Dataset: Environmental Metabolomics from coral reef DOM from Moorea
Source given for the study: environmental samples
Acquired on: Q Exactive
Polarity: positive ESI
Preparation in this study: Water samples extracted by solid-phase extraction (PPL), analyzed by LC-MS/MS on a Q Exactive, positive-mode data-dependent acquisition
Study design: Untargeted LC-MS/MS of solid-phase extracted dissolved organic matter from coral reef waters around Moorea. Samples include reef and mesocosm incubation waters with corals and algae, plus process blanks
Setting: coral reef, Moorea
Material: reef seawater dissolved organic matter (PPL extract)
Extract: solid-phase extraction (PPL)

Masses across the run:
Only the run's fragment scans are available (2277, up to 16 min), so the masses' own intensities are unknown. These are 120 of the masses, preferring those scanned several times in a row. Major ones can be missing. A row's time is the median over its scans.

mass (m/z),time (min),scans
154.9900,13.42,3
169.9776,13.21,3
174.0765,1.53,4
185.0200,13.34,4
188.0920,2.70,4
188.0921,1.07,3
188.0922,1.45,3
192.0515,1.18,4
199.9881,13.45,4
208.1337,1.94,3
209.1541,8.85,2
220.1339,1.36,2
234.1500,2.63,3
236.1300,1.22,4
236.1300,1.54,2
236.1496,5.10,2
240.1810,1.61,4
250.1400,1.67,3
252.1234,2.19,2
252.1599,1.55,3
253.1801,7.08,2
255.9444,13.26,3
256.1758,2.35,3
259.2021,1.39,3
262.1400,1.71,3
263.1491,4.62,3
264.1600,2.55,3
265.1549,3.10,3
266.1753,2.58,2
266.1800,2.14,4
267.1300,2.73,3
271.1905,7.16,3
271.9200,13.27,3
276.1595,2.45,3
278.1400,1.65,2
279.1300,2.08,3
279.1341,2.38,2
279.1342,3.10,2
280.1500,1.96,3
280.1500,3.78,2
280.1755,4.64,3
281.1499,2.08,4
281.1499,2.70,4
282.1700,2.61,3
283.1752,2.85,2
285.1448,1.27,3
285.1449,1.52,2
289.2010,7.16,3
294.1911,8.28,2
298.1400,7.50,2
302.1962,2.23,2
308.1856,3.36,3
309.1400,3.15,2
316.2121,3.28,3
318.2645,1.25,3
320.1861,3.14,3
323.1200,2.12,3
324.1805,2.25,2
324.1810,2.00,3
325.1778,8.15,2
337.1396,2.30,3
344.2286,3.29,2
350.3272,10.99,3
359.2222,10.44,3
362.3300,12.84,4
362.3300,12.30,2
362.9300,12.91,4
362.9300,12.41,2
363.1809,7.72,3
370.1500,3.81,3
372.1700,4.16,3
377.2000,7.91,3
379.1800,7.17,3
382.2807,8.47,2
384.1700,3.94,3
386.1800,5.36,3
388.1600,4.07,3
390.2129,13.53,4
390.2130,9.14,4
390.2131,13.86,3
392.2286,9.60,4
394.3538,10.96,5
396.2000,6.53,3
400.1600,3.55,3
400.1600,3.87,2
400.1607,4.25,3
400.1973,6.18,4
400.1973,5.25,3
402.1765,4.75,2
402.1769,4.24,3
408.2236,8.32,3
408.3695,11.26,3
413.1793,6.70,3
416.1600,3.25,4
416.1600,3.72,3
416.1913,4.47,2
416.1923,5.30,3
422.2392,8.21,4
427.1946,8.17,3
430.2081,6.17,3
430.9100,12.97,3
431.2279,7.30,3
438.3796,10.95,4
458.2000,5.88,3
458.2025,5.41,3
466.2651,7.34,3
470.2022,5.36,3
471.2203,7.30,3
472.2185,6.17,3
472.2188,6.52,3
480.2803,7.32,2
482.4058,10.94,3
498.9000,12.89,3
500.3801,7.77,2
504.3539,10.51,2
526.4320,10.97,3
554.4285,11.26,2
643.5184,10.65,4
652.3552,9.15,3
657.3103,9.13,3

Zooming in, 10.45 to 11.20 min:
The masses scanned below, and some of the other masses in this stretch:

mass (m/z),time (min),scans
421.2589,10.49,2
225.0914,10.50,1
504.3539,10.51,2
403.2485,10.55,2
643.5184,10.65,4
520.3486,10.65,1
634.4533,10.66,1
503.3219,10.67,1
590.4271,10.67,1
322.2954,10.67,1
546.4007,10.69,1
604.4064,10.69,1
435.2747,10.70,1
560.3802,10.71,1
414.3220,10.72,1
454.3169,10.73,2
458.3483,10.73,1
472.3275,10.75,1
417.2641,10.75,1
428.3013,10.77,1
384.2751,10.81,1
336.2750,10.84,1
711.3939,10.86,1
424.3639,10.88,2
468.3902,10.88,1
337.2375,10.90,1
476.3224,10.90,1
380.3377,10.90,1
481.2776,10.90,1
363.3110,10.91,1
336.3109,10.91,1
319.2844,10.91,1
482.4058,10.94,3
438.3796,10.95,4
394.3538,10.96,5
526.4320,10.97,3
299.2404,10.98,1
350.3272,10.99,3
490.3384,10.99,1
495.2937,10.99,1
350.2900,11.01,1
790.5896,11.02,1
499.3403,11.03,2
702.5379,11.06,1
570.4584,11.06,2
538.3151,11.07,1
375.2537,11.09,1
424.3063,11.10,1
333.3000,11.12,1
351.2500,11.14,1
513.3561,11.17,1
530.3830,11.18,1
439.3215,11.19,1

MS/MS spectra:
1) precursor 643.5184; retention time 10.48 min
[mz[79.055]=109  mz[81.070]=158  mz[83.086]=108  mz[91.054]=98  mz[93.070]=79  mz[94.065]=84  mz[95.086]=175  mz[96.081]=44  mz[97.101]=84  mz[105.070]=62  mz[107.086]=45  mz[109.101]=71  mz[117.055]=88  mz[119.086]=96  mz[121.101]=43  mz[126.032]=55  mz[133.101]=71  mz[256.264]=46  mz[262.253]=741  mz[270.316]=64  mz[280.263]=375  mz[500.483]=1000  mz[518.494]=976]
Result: C36H72N2O5P+; most likely C36H71N2O5P as [M+H]+. No structure assigned. (p = 0.71).
Ranked candidates for C36H71N2O5P [M+H]+:
- CCCCCCCCCC=CCCC=CC(O)C(COP(=O)(O)CCN)NC(=O)CCCCCCCCCCCCCCC: 46%
- something else: 54%
Annotated peaks:
- 79.055 = C6H7+
- 81.070 = C6H9+
- 83.086 = C6H11+
- 91.054 = C7H7+
- 93.070 = C7H9+
- 94.065 = C6H8N+
- 95.086 = C7H11+
- 96.081 = C6H10N+
- 97.101 = C7H13+
- 105.070 = C8H9+
- 107.086 = C8H11+
- 109.101 = C8H13+
- 119.086 = C9H11+
- 121.101 = C9H13+
- 126.032 = C2H9NO3P+
- 133.101 = C10H13+
- 256.264 = C16H34NO+
- 262.253 = C18H32N+
- 270.316 = C18H40N+
- 280.263 = C18H34NO+
- 500.483 = C34H62NO+
- 518.494 = C34H64NO2+ (loss of C2H8NO3P)

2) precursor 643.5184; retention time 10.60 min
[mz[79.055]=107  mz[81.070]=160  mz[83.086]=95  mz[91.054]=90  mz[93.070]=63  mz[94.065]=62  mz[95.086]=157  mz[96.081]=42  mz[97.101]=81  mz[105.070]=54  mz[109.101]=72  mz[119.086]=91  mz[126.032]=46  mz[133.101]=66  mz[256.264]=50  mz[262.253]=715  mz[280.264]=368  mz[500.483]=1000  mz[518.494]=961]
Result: C36H72N2O5P+; most likely C36H71N2O5P as [M+H]+. No structure assigned. (p = 0.71).
Ranked candidates for C36H71N2O5P [M+H]+:
- CCCCCCCCCC=CCCC=CC(O)C(COP(=O)(O)CCN)NC(=O)CCCCCCCCCCCCCCC: 46%
- something else: 54%
Annotated peaks:
- 79.055 = C6H7+
- 81.070 = C6H9+
- 83.086 = C6H11+
- 91.054 = C7H7+
- 93.070 = C7H9+
- 94.065 = C6H8N+
- 95.086 = C7H11+
- 96.081 = C6H10N+
- 97.101 = C7H13+
- 105.070 = C8H9+
- 109.101 = C8H13+
- 119.086 = C9H11+
- 126.032 = C2H9NO3P+
- 133.101 = C10H13+
- 256.264 = C16H34NO+
- 262.253 = C18H32N+
- 280.264 = C18H34NO+
- 500.483 = C34H62NO+
- 518.494 = C34H64NO2+ (loss of C2H8NO3P)

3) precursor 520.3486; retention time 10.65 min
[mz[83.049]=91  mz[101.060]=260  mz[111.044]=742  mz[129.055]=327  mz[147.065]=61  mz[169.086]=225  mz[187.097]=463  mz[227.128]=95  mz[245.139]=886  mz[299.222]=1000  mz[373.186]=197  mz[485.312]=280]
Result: C26H50NO9+; most likely C26H46O9 as [M+NH4]+. No structure assigned. (p = 0.99).
Annotated peaks:
- 83.049 = C5H7O+
- 101.060 = C5H9O2+
- 111.044 = C6H7O2+
- 129.055 = C6H9O3+
- 147.065 = C6H11O4+
- 169.086 = C9H13O3+
- 187.097 = C9H15O4+
- 227.128 = C12H19O4+
- 245.139 = C12H21O5+
- 299.222 = C17H31O4+
- 485.312 = C26H45O8+ (loss of H2O + NH3)

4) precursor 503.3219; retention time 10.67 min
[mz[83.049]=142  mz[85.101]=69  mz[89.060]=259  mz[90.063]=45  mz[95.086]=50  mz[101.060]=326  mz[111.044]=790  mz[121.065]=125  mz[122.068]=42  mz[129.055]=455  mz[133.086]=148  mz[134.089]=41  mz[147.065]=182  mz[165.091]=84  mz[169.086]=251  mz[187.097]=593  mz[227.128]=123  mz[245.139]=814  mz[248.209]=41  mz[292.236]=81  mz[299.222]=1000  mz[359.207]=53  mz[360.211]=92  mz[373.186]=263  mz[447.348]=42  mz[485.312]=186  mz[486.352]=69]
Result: Comes out with scan 3, and together they fit one molecule, C26H46O9, as [M+NH4]+ there and [M+H]+ here. That would make the ion C26H47O9+.
Annotated peaks:
- 83.049 = C5H7O+
- 85.101 = C6H13+
- 89.060 = C4H9O2+
- 95.086 = C7H11+
- 101.060 = C5H9O2+
- 111.044 = C6H7O2+
- 121.065 = C8H9O+
- 129.055 = C6H9O3+
- 133.086 = C6H13O3+
- 147.065 = C6H11O4+
- 165.091 = C10H13O2+
- 169.086 = C9H13O3+
- 187.097 = C9H15O4+
- 227.128 = C12H19O4+
- 245.139 = C12H21O5+
- 299.222 = C17H31O4+
- 359.207 = C18H31O7+ (loss of C8H16O2)
- 373.186 = C18H29O8+ (loss of C8H18O)
- 485.312 = C26H45O8+ (loss of H2O)

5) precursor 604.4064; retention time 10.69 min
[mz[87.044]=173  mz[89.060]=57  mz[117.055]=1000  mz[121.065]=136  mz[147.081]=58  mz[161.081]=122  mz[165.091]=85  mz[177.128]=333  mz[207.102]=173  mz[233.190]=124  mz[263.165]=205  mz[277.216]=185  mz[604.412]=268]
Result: C31H58NO10+; most likely C31H54O10 as [M+NH4]+. No structure assigned. (p = 0.95).
Ranked candidates for C31H54O10 [M+NH4]+:
- COC(=O)COCCOCCOCCOCCOCCOCCOCCOc1ccc(C(C)(C)CC(C)(C)C)cc1 (in silico): 17%
- CCCCCCCCc1ccc(OCCOCCOCCOCCOCCOCCOCCOCC(=O)OC)cc1: 10%
- something else: 73%
Annotated peaks:
- 87.044 = C4H7O2+
- 89.060 = C4H9O2+
- 117.055 = C5H9O3+
- 121.065 = C8H9O+
- 147.081 = C10H11O+
- 161.081 = C7H13O4+
- 165.091 = C10H13O2+
- 177.128 = C12H17O+
- 207.102 = C12H15O3+
- 233.190 = C16H25O+
- 263.165 = C16H23O3+
- 277.216 = C18H29O2+
- 604.412 = precursor

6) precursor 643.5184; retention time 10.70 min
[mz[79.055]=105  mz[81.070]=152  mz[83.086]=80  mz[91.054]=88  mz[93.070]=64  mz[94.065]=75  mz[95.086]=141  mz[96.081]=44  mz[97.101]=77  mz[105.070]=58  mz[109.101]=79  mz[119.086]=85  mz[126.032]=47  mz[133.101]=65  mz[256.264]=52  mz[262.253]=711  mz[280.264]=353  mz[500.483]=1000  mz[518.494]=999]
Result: C36H72N2O5P+; most likely C36H71N2O5P as [M+H]+. No structure assigned. (p = 0.72).
Ranked candidates for C36H71N2O5P [M+H]+:
- CCCCCCCCCC=CCCC=CC(O)C(COP(=O)(O)CCN)NC(=O)CCCCCCCCCCCCCCC: 47%
- something else: 53%
Annotated peaks:
- 79.055 = C6H7+
- 81.070 = C6H9+
- 83.086 = C6H11+
- 91.054 = C7H7+
- 93.070 = C7H9+
- 94.065 = C6H8N+
- 95.086 = C7H11+
- 96.081 = C6H10N+
- 97.101 = C7H13+
- 105.070 = C8H9+
- 109.101 = C8H13+
- 119.086 = C9H11+
- 126.032 = C2H9NO3P+
- 133.101 = C10H13+
- 256.264 = C16H34NO+
- 262.253 = C18H32N+
- 280.264 = C18H34NO+
- 500.483 = C34H62NO+
- 518.494 = C34H64NO2+ (loss of C2H8NO3P)

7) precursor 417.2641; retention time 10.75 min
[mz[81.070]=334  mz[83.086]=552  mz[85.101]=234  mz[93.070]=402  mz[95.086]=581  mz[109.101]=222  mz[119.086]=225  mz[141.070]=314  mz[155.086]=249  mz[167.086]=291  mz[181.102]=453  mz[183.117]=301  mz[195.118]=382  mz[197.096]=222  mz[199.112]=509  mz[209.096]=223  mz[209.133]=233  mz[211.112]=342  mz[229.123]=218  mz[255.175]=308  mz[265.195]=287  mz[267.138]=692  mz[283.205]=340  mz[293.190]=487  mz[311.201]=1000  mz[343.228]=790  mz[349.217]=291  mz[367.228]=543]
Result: Ion formula probably C25H37O5+. (p = 0.89).
Annotated peaks:
- 81.070 = C6H9+
- 83.086 = C6H11+
- 85.101 = C6H13+
- 93.070 = C7H9+
- 95.086 = C7H11+
- 109.101 = C8H13+
- 119.086 = C9H11+
- 141.070 = C11H9+
- 155.086 = C12H11+
- 167.086 = C13H11+
- 181.102 = C14H13+
- 183.117 = C14H15+
- 195.118 = C15H15+
- 197.096 = C14H13O+
- 199.112 = C14H15O+
- 209.096 = C15H13O+
- 209.133 = C16H17+
- 211.112 = C15H15O+
- 229.123 = C15H17O2+ (loss of C10H20O3)
- 255.175 = C18H23O+ (loss of C7H14O4)
- 265.195 = C20H25+ (loss of C5H12O5)
- 283.205 = C20H27O+ (loss of C5H10O4)
- 311.201 = C21H27O2+ (loss of C4H10O3)
- 343.228 = C22H31O3+ (loss of C3H6O2)
- 349.217 = C24H29O2+
- 367.228 = C24H31O3+

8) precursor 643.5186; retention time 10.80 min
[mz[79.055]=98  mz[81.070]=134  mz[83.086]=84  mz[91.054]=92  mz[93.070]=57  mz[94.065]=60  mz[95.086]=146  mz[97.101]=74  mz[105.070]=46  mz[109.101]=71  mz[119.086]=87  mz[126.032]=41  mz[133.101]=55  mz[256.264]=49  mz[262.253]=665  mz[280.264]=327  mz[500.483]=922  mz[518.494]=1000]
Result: C36H72N2O5P+; most likely C36H71N2O5P as [M+H]+. No structure assigned. (p = 0.71).
Ranked candidates for C36H71N2O5P [M+H]+:
- CCCCCCCCCC=CCCC=CC(O)C(COP(=O)(O)CCN)NC(=O)CCCCCCCCCCCCCCC: 46%
- something else: 54%
Annotated peaks:
- 79.055 = C6H7+
- 81.070 = C6H9+
- 83.086 = C6H11+
- 91.054 = C7H7+
- 93.070 = C7H9+
- 94.065 = C6H8N+
- 95.086 = C7H11+
- 97.101 = C7H13+
- 105.070 = C8H9+
- 109.101 = C8H13+
- 119.086 = C9H11+
- 126.032 = C2H9NO3P+
- 133.101 = C10H13+
- 256.264 = C16H34NO+
- 262.253 = C18H32N+
- 280.264 = C18H34NO+
- 500.483 = C34H62NO+
- 518.494 = C34H64NO2+ (loss of C2H8NO3P)

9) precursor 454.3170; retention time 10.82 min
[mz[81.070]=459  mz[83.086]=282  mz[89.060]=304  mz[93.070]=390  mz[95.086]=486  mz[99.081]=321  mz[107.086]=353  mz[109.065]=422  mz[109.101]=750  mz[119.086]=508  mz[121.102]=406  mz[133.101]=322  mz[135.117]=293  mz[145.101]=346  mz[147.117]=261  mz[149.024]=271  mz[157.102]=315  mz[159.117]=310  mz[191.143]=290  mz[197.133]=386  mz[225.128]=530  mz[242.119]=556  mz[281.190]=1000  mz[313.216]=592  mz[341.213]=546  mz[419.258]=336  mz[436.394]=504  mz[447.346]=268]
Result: Ion formula C25H44NO6+; adduct and structure open. (p = 0.99).
Annotated peaks:
- 81.070 = C6H9+
- 83.086 = C6H11+
- 93.070 = C7H9+
- 95.086 = C7H11+
- 99.081 = C6H11O+
- 107.086 = C8H11+
- 109.065 = C7H9O+
- 109.101 = C8H13+
- 119.086 = C9H11+
- 121.102 = C9H13+
- 133.101 = C10H13+
- 135.117 = C10H15+
- 145.101 = C11H13+
- 147.117 = C11H15+
- 149.024 = C8H5O3+
- 157.102 = C12H13+
- 159.117 = C12H15+
- 191.143 = C13H19O+
- 197.133 = C15H17+
- 225.128 = C16H17O+
- 242.119 = C15H16NO2+

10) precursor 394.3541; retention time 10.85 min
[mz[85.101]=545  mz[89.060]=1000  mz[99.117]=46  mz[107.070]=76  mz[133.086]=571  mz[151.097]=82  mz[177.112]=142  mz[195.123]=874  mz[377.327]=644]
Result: Mass differences fit NH3 to 377.327. Small ions: 133.086 C6H13O3+, 107.070 C4H11O3+, 89.060 C4H9O2+, 85.101 C6H13+. Possible markers: 133.086 (polyethylene glycol unit), 89.060 (polyethylene glycol unit).

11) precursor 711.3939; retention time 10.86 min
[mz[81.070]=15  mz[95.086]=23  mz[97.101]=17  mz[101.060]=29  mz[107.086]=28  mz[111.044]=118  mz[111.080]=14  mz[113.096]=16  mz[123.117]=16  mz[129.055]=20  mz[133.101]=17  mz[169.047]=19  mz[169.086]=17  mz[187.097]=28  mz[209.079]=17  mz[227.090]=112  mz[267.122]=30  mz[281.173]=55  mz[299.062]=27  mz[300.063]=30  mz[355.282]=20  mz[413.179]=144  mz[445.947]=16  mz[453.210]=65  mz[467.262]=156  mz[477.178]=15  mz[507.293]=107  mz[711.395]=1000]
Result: C35H60NaO13+; most likely C35H60O13 as [M+Na]+. No structure assigned. (p = 0.91).
Annotated peaks:
- 81.070 = C6H9+
- 95.086 = C7H11+
- 97.101 = C7H13+
- 101.060 = C5H9O2+
- 107.086 = C8H11+
- 111.044 = C6H7O2+
- 111.080 = C7H11O+
- 113.096 = C7H13O+
- 123.117 = C9H15+
- 129.055 = C6H9O3+
- 133.101 = C10H13+
- 169.047 = C6H10NaO4+
- 169.086 = C9H13O3+
- 187.097 = C9H15O4+
- 209.079 = C9H14NaO4+
- 227.090 = C9H16NaO5+
- 267.122 = C12H20NaO5+
- 281.173 = C14H26NaO4+
- 299.062 = C9H15O11+
- 300.063 = C16H12O6+•
- 355.282 = C19H40NaO4+
- 413.179 = C18H30NaO9+
- 453.210 = C21H34NaO9+
- 467.262 = C23H40NaO8+
- 507.293 = C26H44NaO8+
- 711.395 = precursor

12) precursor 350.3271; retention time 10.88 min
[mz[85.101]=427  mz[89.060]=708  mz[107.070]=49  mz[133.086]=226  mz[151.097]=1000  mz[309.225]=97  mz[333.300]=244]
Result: Tentatively 2-[2-(2-tridecoxyethoxy)ethoxy]ethanol, CCCCCCCCCCCCCOCCOCCOCCO or a related isomer (C19H40O4, [M+NH4]+). (p = 0.57). Likely class: Organooxygen compounds.
Annotated peaks:
- 85.101 = C6H13+
- 107.070 = C4H11O3+
- 151.097 = C6H15O4+ (loss of C13H29N)
- 333.300 = C19H41O4+ (loss of NH3)

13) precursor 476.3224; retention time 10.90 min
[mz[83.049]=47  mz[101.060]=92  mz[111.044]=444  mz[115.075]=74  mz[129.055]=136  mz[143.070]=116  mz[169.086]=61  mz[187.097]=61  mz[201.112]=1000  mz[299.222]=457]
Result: C24H46NO8+; most likely C24H42O8 as [M+NH4]+. No structure assigned. (p = 0.99).
Annotated peaks:
- 83.049 = C5H7O+
- 101.060 = C5H9O2+
- 111.044 = C6H7O2+
- 115.075 = C6H11O2+
- 129.055 = C6H9O3+
- 143.070 = C7H11O3+
- 169.086 = C9H13O3+
- 187.097 = C9H15O4+
- 201.112 = C10H17O4+
- 299.222 = C17H31O4+ (loss of C7H15NO4)

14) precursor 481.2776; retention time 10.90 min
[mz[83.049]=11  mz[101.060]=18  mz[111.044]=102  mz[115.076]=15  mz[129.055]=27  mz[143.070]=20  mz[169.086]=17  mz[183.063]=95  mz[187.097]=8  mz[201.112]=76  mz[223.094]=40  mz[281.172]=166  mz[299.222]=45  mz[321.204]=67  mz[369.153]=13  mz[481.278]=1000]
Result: Elutes with scan 13, and the two masses fit one molecule, C24H42O8, as [M+NH4]+ there and [M+Na]+ here. The ion is then C24H42NaO8+.
Annotated peaks:
- 83.049 = C5H7O+
- 101.060 = C5H9O2+
- 111.044 = C6H7O2+
- 115.076 = C6H11O2+
- 129.055 = C6H9O3+
- 143.070 = C7H11O3+
- 169.086 = C9H13O3+
- 183.063 = C7H12NaO4+
- 187.097 = C9H15O4+
- 201.112 = C10H17O4+
- 223.094 = C10H16NaO4+
- 281.172 = C14H26NaO4+
- 299.222 = C17H31O4+ (loss of C7H11NaO4)
- 321.204 = C17H30NaO4+ (loss of C7H12O4)
- 369.153 = C16H26NaO8+ (loss of C8H16)
- 481.278 = precursor

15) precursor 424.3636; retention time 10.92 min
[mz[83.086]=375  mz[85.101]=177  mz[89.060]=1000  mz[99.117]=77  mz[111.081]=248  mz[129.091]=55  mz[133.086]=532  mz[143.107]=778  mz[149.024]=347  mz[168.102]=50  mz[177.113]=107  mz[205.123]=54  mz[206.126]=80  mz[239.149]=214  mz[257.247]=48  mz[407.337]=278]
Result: [M+NH4]+ of C22H46O6; probably Laureth-5, CCCCCCCCCCCCOCCOCCOCCOCCOCCO or a near isomer. (p = 0.79). Likely class: Organooxygen compounds.
Ranked candidates for C22H46O6 [M+NH4]+:
- Laureth-5, CCCCCCCCCCCCOCCOCCOCCOCCOCCO: 28%
- something else: 72%
Annotated peaks:
- 83.086 = C6H11+
- 85.101 = C6H13+
- 99.117 = C7H15+
- 111.081 = C7H11O+
- 129.091 = C7H13O2+
- 143.107 = C8H15O2+
- 168.102 = C9H14NO2+
- 239.149 = C10H23O6+ (loss of C12H27N)
- 407.337 = C22H47O6+ (loss of NH3)

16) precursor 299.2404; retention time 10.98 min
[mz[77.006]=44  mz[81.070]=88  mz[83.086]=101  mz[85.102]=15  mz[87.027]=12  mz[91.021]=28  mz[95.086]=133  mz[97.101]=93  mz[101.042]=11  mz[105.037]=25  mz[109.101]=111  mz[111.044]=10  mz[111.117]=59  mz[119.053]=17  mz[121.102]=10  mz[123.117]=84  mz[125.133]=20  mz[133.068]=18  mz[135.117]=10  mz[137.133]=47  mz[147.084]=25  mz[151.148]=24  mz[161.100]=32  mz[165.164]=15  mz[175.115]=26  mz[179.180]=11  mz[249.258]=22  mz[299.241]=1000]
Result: C18H35OS+; most likely C18H34OS as [M+H]+. No structure assigned. (p = 0.91).
Annotated peaks:
- 77.006 = C2H5OS+
- 81.070 = C6H9+
- 83.086 = C6H11+
- 85.102 = C6H13+
- 87.027 = C4H7S+
- 91.021 = C3H7OS+
- 95.086 = C7H11+
- 97.101 = C7H13+
- 101.042 = C5H9S+ (loss of C13H26O)
- 105.037 = C4H9OS+ (loss of C14H26)
- 109.101 = C8H13+ (loss of C10H22OS)
- 111.117 = C8H15+ (loss of C10H20OS)
- 119.053 = C5H11OS+ (loss of C13H24)
- 121.102 = C9H13+
- 123.117 = C9H15+ (loss of C9H20OS)
- 125.133 = C9H17+ (loss of C9H18OS)
- 133.068 = C6H13OS+ (loss of C12H22)
- 135.117 = C10H15+
- 137.133 = C10H17+ (loss of C8H18OS)
- 147.084 = C7H15OS+ (loss of C11H20)
- 151.148 = C11H19+ (loss of C7H16OS)
- 161.100 = C8H17OS+ (loss of C10H18)
- 165.164 = C12H21+ (loss of C6H14OS)
- 175.115 = C9H19OS+ (loss of C9H16)
- 179.180 = C13H23+ (loss of C5H12OS)
- 249.258 = C18H33+ (loss of H2OS)
- 299.241 = precursor

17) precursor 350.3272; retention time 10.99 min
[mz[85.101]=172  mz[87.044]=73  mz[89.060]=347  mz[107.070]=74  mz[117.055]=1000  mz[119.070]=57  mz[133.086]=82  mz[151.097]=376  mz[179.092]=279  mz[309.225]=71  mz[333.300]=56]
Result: C19H44NO4+; most likely C19H40O4 as [M+NH4]+. No structure assigned. (p = 0.98). Likely class: Organooxygen compounds.
Ranked candidates for C19H40O4 [M+NH4]+:
- 2-[2-(2-tridecoxyethoxy)ethoxy]ethanol, CCCCCCCCCCCCCOCCOCCOCCO: 48%
- something else: 52%
Annotated peaks:
- 85.101 = C6H13+
- 87.044 = C4H7O2+
- 107.070 = C4H11O3+
- 117.055 = C5H9O3+
- 119.070 = C5H11O3+
- 151.097 = C6H15O4+ (loss of C13H29N)
- 333.300 = C19H41O4+ (loss of NH3)

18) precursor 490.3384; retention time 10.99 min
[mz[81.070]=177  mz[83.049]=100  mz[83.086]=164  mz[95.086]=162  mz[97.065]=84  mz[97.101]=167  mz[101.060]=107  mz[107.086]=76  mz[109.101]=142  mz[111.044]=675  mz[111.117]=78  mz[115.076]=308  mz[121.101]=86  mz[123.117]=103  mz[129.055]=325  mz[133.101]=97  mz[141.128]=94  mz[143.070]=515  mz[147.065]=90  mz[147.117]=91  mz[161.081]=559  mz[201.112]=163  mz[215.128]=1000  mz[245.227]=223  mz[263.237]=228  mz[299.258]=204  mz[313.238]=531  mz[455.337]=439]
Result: C25H48NO8+; most likely C25H44O8 as [M+NH4]+. No structure assigned. (p = 0.93).
Annotated peaks:
- 81.070 = C6H9+
- 83.049 = C5H7O+
- 83.086 = C6H11+
- 95.086 = C7H11+
- 97.065 = C6H9O+
- 97.101 = C7H13+
- 101.060 = C5H9O2+
- 107.086 = C8H11+
- 109.101 = C8H13+
- 111.044 = C6H7O2+
- 111.117 = C8H15+
- 115.076 = C6H11O2+
- 121.101 = C9H13+
- 123.117 = C9H15+
- 129.055 = C6H9O3+
- 133.101 = C10H13+
- 141.128 = C9H17O+
- 143.070 = C7H11O3+
- 147.065 = C6H11O4+
- 147.117 = C11H15+
- 161.081 = C7H13O4+
- 201.112 = C10H17O4+
- 215.128 = C11H19O4+
- 245.227 = C18H29+
- 263.237 = C18H31O+
- 299.258 = C18H35O3+ (loss of C7H13NO5)
- 313.238 = C18H33O4+ (loss of C7H15NO4)

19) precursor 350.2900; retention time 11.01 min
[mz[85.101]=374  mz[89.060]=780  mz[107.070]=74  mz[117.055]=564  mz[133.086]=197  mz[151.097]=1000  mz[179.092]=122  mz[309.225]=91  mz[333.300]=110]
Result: C18H40NO5+; most likely C18H36O5 as [M+NH4]+. No structure assigned. (p = 0.97). Likely class: Carboxylic acids and derivatives.
Ranked candidates for C18H36O5 [M+NH4]+:
- CCCCCCCCCCCOCCOCCOCC(=O)OC (in silico): 8%
- CCCCCCCCCCCOCCOCCOCCOC=O (in silico): 4%
- something else: 88%
Annotated peaks:
- 85.101 = C6H13+
- 107.070 = C4H11O3+
- 117.055 = C5H9O3+
- 151.097 = C6H15O4+ (loss of C12H25NO)
- 179.092 = C7H15O5+ (loss of C11H25N)

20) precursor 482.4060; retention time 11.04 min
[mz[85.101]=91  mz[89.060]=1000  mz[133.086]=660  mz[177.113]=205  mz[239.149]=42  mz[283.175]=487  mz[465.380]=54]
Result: C25H56NO7+; most likely C25H52O7 as [M+NH4]+. No structure assigned. (p = 0.87). Likely class: Organooxygen compounds.
Ranked candidates for C25H52O7 [M+NH4]+:
- CCCCCCCCCCCCCOCCOCCOCCOCCOCCOCCO: 27%
- CCCCCCCCCCCC(C)OCCOCCOCCOCCOCCOCCO (in silico): 8%
- something else: 65%
Annotated peaks:
- 85.101 = C6H13+
- 239.149 = C10H23O6+
- 283.175 = C12H27O7+ (loss of C13H29N)
- 465.380 = C25H53O7+ (loss of NH3)

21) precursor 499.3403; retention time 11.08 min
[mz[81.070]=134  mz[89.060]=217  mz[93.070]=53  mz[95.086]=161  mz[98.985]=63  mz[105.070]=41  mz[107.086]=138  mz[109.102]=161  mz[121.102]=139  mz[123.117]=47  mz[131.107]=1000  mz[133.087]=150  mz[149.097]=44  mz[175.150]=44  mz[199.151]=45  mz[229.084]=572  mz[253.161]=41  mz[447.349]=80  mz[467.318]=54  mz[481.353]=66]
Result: Small ions: 133.087 C6H13O3+, 131.107 C7H15O2+, 121.102 C9H13+, 109.102 C8H13+, 107.086 C8H11+, 95.086 C7H11+, 93.070 C7H9+, 89.060 C4H9O2+, 81.070 C6H9+. Possible markers: 89.060 (polyethylene glycol unit).

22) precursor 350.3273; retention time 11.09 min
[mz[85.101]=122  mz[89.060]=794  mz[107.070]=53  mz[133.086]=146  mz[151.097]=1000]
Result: Tentatively 2-[2-(2-tridecoxyethoxy)ethoxy]ethanol, CCCCCCCCCCCCCOCCOCCOCCO or a related isomer (C19H40O4, [M+NH4]+). (p = 0.50). Likely class: Organooxygen compounds.
Annotated peaks:
- 85.101 = C6H13+
- 107.070 = C4H11O3+
- 151.097 = C6H15O4+ (loss of C13H29N)

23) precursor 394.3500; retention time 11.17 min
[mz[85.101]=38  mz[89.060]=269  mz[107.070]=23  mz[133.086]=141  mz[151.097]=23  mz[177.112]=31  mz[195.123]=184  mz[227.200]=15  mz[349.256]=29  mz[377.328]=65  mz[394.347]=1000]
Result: Small ions: 151.097 C6H15O4+, 133.086 C6H13O3+, 107.070 C4H11O3+, 89.060 C4H9O2+, 85.101 C6H13+. Possible markers: 133.086 (polyethylene glycol unit), 89.060 (polyethylene glycol unit).

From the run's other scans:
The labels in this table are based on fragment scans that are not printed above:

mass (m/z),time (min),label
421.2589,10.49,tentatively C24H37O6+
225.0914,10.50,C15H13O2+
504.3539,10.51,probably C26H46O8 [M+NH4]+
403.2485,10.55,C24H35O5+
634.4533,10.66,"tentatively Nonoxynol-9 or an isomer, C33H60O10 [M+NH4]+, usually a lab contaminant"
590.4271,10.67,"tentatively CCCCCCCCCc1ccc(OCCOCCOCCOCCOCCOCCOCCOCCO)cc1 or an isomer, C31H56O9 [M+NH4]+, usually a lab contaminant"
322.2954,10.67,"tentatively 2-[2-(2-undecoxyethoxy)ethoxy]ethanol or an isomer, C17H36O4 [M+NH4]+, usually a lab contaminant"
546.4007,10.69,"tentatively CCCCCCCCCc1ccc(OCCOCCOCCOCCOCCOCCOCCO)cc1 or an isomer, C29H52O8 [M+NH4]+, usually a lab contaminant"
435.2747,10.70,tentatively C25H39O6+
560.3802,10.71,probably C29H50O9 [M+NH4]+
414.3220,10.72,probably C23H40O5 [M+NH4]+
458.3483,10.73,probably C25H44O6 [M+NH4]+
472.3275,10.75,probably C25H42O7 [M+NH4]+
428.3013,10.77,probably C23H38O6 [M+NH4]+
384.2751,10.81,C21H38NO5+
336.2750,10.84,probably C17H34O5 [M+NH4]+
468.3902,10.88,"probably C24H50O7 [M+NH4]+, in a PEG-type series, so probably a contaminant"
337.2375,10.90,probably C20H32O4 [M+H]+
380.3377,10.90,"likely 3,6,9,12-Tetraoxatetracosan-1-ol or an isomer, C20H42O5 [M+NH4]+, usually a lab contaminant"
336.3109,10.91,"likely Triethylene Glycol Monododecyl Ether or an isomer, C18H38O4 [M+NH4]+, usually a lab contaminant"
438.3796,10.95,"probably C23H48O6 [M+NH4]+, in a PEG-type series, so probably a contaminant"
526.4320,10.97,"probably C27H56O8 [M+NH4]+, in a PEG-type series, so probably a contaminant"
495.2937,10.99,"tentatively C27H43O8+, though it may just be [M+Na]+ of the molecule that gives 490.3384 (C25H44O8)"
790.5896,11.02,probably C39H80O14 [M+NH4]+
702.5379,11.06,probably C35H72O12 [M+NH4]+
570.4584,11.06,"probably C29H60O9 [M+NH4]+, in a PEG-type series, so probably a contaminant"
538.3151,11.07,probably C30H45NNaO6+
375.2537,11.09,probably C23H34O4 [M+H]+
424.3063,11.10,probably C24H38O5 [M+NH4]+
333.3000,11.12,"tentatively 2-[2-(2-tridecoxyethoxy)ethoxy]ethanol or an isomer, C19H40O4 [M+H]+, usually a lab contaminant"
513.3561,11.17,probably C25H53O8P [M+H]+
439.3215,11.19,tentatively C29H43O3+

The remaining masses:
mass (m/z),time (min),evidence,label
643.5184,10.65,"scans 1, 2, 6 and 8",probably C36H71N2O5P [M+H]+
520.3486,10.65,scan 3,probably C26H46O9 [M+NH4]+
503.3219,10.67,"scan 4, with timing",probably [M+H]+ of the molecule that gives 520.3486 (C26H46O9)
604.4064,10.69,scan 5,probably C31H54O10 [M+NH4]+
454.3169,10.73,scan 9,C25H44NO6+
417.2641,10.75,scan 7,tentatively C25H37O5+
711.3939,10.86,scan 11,probably C35H60O13 [M+Na]+
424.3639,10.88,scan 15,"likely Laureth-5 or an isomer, C22H46O6 [M+NH4]+, usually a lab contaminant"
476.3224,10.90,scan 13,probably C24H42O8 [M+NH4]+
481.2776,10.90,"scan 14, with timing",probably [M+Na]+ of the molecule that gives 476.3224 (C24H42O8)
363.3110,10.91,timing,"probably [M+H]+ of the molecule that gives 380.3377 (likely 3,6,9,12-Tetraoxatetracosan-1-ol or an isomer), usually a lab contaminant"
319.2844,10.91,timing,"probably [M+H]+ of the molecule that gives 336.3109 (likely Triethylene Glycol Monododecyl Ether or an isomer), usually a lab contaminant"
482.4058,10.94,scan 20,"probably C25H52O7 [M+NH4]+, in a PEG-type series, so probably a contaminant"
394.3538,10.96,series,"probably an ethoxylated polymer, in a series 44.026 Da apart in neutral mass"
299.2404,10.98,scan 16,probably C18H34OS [M+H]+
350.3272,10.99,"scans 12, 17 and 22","tentatively 2-[2-(2-tridecoxyethoxy)ethoxy]ethanol or an isomer, C19H40O4 [M+NH4]+, usually a lab contaminant"
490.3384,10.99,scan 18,probably C25H44O8 [M+NH4]+
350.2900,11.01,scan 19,probably C18H36O5 [M+NH4]+
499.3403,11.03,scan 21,unlabelled
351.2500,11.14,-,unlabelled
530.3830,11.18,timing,probably [M+NH4]+ of the molecule that gives 513.3561 (C25H53O8P)

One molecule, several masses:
- At 10.65 min, 2 masses probably come from one molecule, C26H46O9: 520.3486 [M+NH4]+ and 503.3219 [M+H]+.
- At 10.90 min, 2 masses probably come from one molecule, C24H42O8: 476.3224 [M+NH4]+ and 481.2776 [M+Na]+.
- At 10.90 min, 2 masses probably come from one molecule, likely 3,6,9,12-Tetraoxatetracosan-1-ol or an isomer (C20H42O5), usually a lab contaminant: 380.3377 [M+NH4]+ and 363.3110 [M+H]+.
- At 10.91 min, 2 masses probably come from one molecule, likely Triethylene Glycol Monododecyl Ether or an isomer (C18H38O4), usually a lab contaminant: 336.3109 [M+NH4]+ and 319.2844 [M+H]+.
- At 11.17 min, 2 masses probably come from one molecule, C25H53O8P: 513.3561 [M+H]+ and 530.3830 [M+NH4]+.